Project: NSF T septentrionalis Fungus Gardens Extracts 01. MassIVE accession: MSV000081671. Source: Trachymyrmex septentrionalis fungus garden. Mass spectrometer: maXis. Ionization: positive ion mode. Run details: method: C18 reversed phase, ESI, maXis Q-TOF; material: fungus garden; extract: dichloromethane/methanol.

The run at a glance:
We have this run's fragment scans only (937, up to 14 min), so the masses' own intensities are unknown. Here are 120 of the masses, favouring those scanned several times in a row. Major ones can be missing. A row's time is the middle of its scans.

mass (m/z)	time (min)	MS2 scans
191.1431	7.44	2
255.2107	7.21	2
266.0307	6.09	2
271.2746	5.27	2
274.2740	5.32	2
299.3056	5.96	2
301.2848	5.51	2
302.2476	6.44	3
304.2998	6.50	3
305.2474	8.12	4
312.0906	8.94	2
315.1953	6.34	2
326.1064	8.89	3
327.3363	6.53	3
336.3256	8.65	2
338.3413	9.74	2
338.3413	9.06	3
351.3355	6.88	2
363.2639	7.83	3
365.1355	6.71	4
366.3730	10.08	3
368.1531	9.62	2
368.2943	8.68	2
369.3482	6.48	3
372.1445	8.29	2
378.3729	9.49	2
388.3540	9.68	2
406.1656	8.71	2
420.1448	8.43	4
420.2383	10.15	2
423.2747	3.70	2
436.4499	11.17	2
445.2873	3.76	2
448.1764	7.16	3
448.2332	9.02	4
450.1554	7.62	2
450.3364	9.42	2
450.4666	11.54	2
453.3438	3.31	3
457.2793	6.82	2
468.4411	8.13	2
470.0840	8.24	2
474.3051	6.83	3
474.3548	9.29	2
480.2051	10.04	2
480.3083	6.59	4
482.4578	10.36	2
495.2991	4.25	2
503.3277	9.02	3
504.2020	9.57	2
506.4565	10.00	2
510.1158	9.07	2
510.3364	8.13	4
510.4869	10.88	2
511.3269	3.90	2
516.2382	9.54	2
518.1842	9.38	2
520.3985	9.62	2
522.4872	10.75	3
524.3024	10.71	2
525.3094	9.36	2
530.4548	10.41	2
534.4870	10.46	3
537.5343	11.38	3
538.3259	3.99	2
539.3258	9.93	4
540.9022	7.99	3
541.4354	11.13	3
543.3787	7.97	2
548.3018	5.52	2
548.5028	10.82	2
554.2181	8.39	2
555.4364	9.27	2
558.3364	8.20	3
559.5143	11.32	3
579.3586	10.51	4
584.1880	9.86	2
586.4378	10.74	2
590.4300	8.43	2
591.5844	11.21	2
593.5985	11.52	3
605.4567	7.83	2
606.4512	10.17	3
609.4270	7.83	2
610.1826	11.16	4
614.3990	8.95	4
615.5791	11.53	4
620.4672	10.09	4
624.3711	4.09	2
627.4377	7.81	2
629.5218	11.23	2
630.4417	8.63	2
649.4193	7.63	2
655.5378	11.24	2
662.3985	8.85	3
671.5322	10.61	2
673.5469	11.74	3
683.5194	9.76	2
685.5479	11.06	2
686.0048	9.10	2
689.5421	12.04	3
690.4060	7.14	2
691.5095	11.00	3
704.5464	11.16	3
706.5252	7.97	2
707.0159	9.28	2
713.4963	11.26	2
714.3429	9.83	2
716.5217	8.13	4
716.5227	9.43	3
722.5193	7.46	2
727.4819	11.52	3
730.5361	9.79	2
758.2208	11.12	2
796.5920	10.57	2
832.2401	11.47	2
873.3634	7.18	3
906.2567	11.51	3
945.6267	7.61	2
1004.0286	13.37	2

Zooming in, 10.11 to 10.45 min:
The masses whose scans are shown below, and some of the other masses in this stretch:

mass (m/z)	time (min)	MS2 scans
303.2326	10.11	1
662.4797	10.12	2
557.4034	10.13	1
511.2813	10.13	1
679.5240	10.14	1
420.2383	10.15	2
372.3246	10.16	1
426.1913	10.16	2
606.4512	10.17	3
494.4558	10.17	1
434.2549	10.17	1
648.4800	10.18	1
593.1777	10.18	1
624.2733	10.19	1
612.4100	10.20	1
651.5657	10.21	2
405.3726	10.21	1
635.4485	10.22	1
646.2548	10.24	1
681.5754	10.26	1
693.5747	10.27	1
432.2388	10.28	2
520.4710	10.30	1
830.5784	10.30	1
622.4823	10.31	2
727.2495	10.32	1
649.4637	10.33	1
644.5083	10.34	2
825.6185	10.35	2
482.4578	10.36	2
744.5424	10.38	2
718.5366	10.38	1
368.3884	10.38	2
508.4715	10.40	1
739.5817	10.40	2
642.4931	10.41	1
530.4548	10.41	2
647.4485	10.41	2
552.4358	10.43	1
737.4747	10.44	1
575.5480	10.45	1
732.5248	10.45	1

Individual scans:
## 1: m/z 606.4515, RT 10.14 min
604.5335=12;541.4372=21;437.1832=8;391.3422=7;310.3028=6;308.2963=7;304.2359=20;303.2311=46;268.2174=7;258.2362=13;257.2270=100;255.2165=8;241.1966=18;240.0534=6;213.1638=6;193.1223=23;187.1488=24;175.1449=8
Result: Best ion formula, uncertain: C39H60NO4+. (p = 0.86).
Fragment ions: 303.2311 C20H31O2+; 257.2270 C19H29+; 213.1638 C16H21+; 193.1223 C12H17O2+; 187.1488 C14H19+

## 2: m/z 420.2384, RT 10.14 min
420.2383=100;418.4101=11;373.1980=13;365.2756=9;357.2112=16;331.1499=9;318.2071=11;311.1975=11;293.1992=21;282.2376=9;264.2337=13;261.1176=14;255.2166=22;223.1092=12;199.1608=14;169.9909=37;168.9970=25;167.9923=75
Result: Best ion formula, uncertain: C23H34NO6+. This scan alone may not settle the call.

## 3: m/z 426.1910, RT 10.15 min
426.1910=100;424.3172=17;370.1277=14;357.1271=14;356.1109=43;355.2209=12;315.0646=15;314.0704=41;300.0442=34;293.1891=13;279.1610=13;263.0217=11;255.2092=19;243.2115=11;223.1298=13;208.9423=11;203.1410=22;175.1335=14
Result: Best ion formula, uncertain: C24H28NO6+.

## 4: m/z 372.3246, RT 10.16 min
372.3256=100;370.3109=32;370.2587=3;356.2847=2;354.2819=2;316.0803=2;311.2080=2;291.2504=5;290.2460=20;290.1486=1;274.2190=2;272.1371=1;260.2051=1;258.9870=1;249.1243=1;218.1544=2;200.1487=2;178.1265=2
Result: Ion formula C25H42NO+; adduct and structure open. This scan alone may not settle the call.

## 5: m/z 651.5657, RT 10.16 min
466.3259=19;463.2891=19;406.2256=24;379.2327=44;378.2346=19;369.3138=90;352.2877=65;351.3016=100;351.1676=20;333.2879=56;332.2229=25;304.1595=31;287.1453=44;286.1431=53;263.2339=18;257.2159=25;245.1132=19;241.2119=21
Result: Ion formula C39H75N2O5+; adduct and structure open. This scan alone may not settle the call.

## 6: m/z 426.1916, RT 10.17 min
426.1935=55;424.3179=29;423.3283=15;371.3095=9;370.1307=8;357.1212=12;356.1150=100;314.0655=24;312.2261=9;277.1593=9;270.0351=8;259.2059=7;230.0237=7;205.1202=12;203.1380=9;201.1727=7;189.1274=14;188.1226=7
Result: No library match. No formula scored well.

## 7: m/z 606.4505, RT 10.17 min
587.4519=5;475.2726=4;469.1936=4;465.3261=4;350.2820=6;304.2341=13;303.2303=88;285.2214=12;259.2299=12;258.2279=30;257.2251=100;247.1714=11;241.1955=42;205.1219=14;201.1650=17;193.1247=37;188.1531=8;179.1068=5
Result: Best ion formula, uncertain: C39H60NO4+. This scan alone may not settle the call. (p = 0.84).
Fragment ions: 303.2303 C20H31O2+; 285.2214 C20H29O+; 257.2251 C19H29+; 241.1955 C18H25+; 205.1219 C13H17O2+; 179.1068 C11H15O2+

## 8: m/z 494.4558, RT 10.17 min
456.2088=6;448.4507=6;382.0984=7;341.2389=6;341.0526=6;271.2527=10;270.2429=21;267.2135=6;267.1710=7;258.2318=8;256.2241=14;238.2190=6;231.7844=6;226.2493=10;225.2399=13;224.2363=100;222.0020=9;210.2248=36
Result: Best ion formula, uncertain: C31H60NO3+. (p = 0.86). Likely class: Sphingolipids.
Fragment ions: 448.4507 C30H58NO+; 270.2429 C16H32NO2+; 224.2363 C15H30N+

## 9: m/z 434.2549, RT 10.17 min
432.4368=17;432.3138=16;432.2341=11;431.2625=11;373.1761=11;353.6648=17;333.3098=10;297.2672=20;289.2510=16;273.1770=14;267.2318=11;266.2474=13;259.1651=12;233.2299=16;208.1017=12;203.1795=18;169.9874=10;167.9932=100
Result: Best ion formula, uncertain: C24H36NO6+. This scan alone may not settle the call. (p = 0.66).
Fragment ions: 289.2510 C20H33O+; 267.2318 C17H31O2+; 266.2474 C17H32NO+; 203.1795 C15H23+

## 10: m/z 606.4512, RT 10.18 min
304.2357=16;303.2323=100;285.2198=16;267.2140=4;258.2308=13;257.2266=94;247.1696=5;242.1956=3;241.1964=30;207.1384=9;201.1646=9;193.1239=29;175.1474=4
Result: Best ion formula, uncertain: C39H60NO4+. This scan alone may not settle the call. (p = 0.84).
Fragment ions: 303.2323 C20H31O2+; 285.2198 C20H29O+; 257.2266 C19H29+; 247.1696 C16H23O2+; 207.1384 C13H19O2+; 201.1646 C15H21+

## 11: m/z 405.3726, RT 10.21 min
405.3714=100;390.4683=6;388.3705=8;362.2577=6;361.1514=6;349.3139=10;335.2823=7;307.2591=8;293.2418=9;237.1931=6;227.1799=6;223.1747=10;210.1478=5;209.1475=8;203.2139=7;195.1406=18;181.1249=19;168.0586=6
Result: Best ion formula, uncertain: C27H49O2+.

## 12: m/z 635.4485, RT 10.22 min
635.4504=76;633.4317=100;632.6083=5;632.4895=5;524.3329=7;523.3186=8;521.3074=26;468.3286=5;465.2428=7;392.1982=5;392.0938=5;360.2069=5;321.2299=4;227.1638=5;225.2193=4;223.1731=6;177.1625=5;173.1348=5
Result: Best ion formula, uncertain: C35H64NaO8+. Another ion of the same compound would help confirm this.

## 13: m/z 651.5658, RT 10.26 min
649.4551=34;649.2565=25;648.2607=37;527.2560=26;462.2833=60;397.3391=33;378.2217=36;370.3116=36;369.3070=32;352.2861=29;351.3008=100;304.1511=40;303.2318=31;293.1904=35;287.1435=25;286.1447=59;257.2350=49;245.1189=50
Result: Ion formula C39H75N2O5+; adduct and structure open. This scan alone may not settle the call.

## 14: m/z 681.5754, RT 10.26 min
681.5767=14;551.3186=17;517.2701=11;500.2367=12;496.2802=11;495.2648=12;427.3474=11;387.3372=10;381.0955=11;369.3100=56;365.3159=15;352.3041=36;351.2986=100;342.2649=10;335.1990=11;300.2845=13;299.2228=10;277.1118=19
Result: Best ion formula, uncertain: C40H77N2O6+. (p = 0.81).
Fragment ions: 681.5767 precursor; 369.3100 C21H41N2O3+; 365.3159 C22H41N2O2+; 351.2986 C21H39N2O2+; 342.2649 C19H36NO4+; 335.1990 C23H27O2+; 299.2228 C17H31O4+
Ranked candidates for C40H76N2O6 [M+H]+: CCCCCCCCCCCCCC(CC(=O)NC(CCCN)C(=O)O)OC(=O)C(O)CCCCCCCCC1CC1CCCCCC (0.15); CCCCCCCCCCCCCC(CC(=O)NC(CCCN)C(=O)O)OC(=O)CC(O)CCCCCCCC1CC1CCCCCC (0.06); none of these (0.79)

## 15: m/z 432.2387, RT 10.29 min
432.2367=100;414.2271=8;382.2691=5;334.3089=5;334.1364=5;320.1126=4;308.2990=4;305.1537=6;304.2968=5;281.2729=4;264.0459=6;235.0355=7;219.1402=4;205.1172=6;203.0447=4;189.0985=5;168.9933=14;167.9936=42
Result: Best ion formula, uncertain: C25H38NOS2+.

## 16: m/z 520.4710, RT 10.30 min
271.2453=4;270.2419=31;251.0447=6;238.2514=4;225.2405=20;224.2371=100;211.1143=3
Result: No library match. Formula candidates: C33H62NO3+, score 0.58. The first would be C33H61NO3 as [M+H]+. Assuming C33H62NO3+: assigned ions: 270.2419 C16H32NO2+, 224.2371 C15H30N+.

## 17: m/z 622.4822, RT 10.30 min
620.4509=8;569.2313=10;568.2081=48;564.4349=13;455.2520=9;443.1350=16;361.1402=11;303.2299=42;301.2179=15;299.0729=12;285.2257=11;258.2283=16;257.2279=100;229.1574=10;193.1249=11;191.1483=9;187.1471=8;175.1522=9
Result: Best ion formula, uncertain: C40H64NO4+.

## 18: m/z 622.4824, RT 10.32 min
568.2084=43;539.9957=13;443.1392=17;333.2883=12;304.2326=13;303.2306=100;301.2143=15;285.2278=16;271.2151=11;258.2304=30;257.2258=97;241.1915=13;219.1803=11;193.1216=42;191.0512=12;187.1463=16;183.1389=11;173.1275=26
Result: Best ion formula, uncertain: C40H64NO4+.

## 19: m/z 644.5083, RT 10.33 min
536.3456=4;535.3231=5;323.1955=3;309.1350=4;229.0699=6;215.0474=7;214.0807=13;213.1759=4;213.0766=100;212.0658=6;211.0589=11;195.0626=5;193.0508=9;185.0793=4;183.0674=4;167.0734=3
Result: Best ion formula, uncertain: C36H70NO8+. This scan alone may not settle the call. (p = 0.69).
Fragment ions: 229.0699 C10H13O6+; 213.0766 C10H13O5+; 211.0589 C10H11O5+

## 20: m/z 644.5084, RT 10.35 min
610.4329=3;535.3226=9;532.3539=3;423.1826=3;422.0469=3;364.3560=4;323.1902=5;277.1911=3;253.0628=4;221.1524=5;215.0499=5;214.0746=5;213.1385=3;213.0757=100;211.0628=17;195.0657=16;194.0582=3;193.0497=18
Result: Best ion formula, uncertain: C36H70NO8+. This scan alone may not settle the call. (p = 0.69).
Fragment ions: 221.1524 C14H21O2+; 213.0757 C10H13O5+; 195.0657 C10H11O4+; 193.0497 C10H9O4+

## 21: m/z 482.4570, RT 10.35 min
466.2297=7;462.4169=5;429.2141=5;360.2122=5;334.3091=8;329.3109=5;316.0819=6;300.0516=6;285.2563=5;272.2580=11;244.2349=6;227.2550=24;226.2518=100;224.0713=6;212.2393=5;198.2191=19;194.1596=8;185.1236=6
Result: C30H60NO3+; most likely C30H59NO3 as [M+H]+. No structure assigned. This scan alone may not settle the call. (p = 0.76).
Fragment ions: 272.2580 C16H34NO2+; 226.2518 C15H32N+
Ranked candidates for C30H59NO3 [M+H]+: CCCCCCCCCCCCCCCC(=O)NC(CCCCCCCCCCCC)C(=O)O (in silico) (0.13); none of these (0.87)

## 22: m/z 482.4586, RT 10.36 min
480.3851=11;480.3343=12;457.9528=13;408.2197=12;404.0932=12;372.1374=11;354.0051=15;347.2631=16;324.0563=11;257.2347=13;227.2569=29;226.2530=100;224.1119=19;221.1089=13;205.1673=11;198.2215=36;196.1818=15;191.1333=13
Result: Best ion formula, uncertain: C30H60NO3+. This scan alone may not settle the call. Some main peaks are unassigned, so the spectrum may be mixed.

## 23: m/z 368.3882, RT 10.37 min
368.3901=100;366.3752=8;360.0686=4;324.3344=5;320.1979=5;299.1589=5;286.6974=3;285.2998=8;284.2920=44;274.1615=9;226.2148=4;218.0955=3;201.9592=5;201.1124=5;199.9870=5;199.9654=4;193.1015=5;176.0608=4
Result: Best ion formula, uncertain: C24H50NO+. This scan alone may not settle the call.

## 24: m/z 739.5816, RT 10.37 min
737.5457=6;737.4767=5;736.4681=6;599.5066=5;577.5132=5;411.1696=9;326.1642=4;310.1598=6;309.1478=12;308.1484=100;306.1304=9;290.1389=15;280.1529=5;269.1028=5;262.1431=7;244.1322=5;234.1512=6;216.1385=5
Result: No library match. Formula candidates: C42H79N2O8+, score 0.41.

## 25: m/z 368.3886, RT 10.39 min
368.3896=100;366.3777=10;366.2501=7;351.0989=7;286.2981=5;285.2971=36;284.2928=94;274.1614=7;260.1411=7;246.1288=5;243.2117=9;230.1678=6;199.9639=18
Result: Ion formula C24H50NO+; adduct and structure open. This scan alone may not settle the call.

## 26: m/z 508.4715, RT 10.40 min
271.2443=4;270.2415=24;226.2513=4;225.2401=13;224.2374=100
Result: Best ion formula, uncertain: C32H62NO3+. (p = 0.50).
Fragment ions: 270.2415 C16H32NO2+; 224.2374 C15H30N+
Ranked candidates for C32H63NO4 [M+H-H2O]+: CCCCCCCCCCCCCCCC(=O)NC(C(=O)O)C(O)CCCCCCCCCCCCC (in silico) (0.16); none of these (0.84)

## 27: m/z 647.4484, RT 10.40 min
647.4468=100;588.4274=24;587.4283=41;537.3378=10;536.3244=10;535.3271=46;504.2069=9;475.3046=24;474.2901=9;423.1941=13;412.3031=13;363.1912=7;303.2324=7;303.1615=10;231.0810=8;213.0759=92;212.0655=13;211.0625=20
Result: Best ion formula, uncertain: C36H64NaO8+. This scan alone may not settle the call. (p = 0.71).
Fragment ions: 647.4468 precursor; 587.4283 C34H60NaO6+; 537.3378 C28H50NaO8+; 475.3046 C26H44NaO6+; 303.2324 C20H31O2+; 231.0810 C17H11O+; 213.0759 C10H13O5+

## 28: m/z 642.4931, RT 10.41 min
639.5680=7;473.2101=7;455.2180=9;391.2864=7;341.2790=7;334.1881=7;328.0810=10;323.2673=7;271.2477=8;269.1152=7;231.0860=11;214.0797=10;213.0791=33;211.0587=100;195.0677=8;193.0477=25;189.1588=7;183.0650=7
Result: Best ion formula, uncertain: C36H68NO8+. Another ion of the same compound would help confirm this.

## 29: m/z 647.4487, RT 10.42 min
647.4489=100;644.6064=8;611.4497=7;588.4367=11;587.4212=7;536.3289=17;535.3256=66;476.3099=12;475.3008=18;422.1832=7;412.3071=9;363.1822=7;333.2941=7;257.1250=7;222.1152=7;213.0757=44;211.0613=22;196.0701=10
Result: C36H64NaO8+; most likely C36H64O8 as [M+Na]+. No structure assigned. This scan alone may not settle the call. (p = 0.81).
Fragment ions: 647.4489 precursor; 535.3256 C28H48NaO8+; 476.3099 C26H45NaO6+•; 475.3008 C26H44NaO6+; 213.0757 C10H13O5+

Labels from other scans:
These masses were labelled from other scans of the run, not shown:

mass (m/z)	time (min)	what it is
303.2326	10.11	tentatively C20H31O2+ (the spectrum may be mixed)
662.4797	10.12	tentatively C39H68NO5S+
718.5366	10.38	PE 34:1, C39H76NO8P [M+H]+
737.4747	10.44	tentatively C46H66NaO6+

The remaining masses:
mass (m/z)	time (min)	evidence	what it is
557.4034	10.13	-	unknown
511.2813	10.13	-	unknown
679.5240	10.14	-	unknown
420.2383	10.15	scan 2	tentatively C23H34NO6+
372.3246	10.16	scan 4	probably C25H42NO+
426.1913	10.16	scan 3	tentatively C24H28NO6+
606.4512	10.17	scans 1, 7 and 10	tentatively C39H60NO4+
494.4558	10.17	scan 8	tentatively C31H60NO3+
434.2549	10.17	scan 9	tentatively C24H36NO6+
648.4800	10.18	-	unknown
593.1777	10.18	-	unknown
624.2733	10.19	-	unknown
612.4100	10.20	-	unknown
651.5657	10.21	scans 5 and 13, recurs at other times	probably C39H75N2O5+ (perhaps background, or a peak's tail)
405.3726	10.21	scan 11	tentatively C27H49O2+
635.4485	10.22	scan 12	tentatively C35H64NaO8+
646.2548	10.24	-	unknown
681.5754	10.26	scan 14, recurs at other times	tentatively C40H77N2O6+ (perhaps background, or a peak's tail)
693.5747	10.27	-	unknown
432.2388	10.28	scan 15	tentatively C25H38NOS2+
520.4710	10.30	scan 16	unknown
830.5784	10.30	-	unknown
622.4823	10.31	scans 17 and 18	tentatively C40H64NO4+
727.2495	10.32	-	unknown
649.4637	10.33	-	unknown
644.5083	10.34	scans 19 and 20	tentatively C36H70NO8+
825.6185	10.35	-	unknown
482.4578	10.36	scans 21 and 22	probably C30H59NO3 [M+H]+
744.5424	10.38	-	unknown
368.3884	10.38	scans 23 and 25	tentatively C24H50NO+
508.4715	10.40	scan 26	tentatively C32H62NO3+
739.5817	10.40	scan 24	unknown
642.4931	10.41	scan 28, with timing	probably [M+NH4]+ of the molecule that gives 647.4485 (C36H64O8)
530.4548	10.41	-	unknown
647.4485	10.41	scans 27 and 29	probably C36H64O8 [M+Na]+
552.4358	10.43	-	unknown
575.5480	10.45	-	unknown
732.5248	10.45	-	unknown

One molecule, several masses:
- At 10.41 min, 2 masses probably come from one molecule, C36H64O8: 647.4485 [M+Na]+ and 642.4931 [M+NH4]+.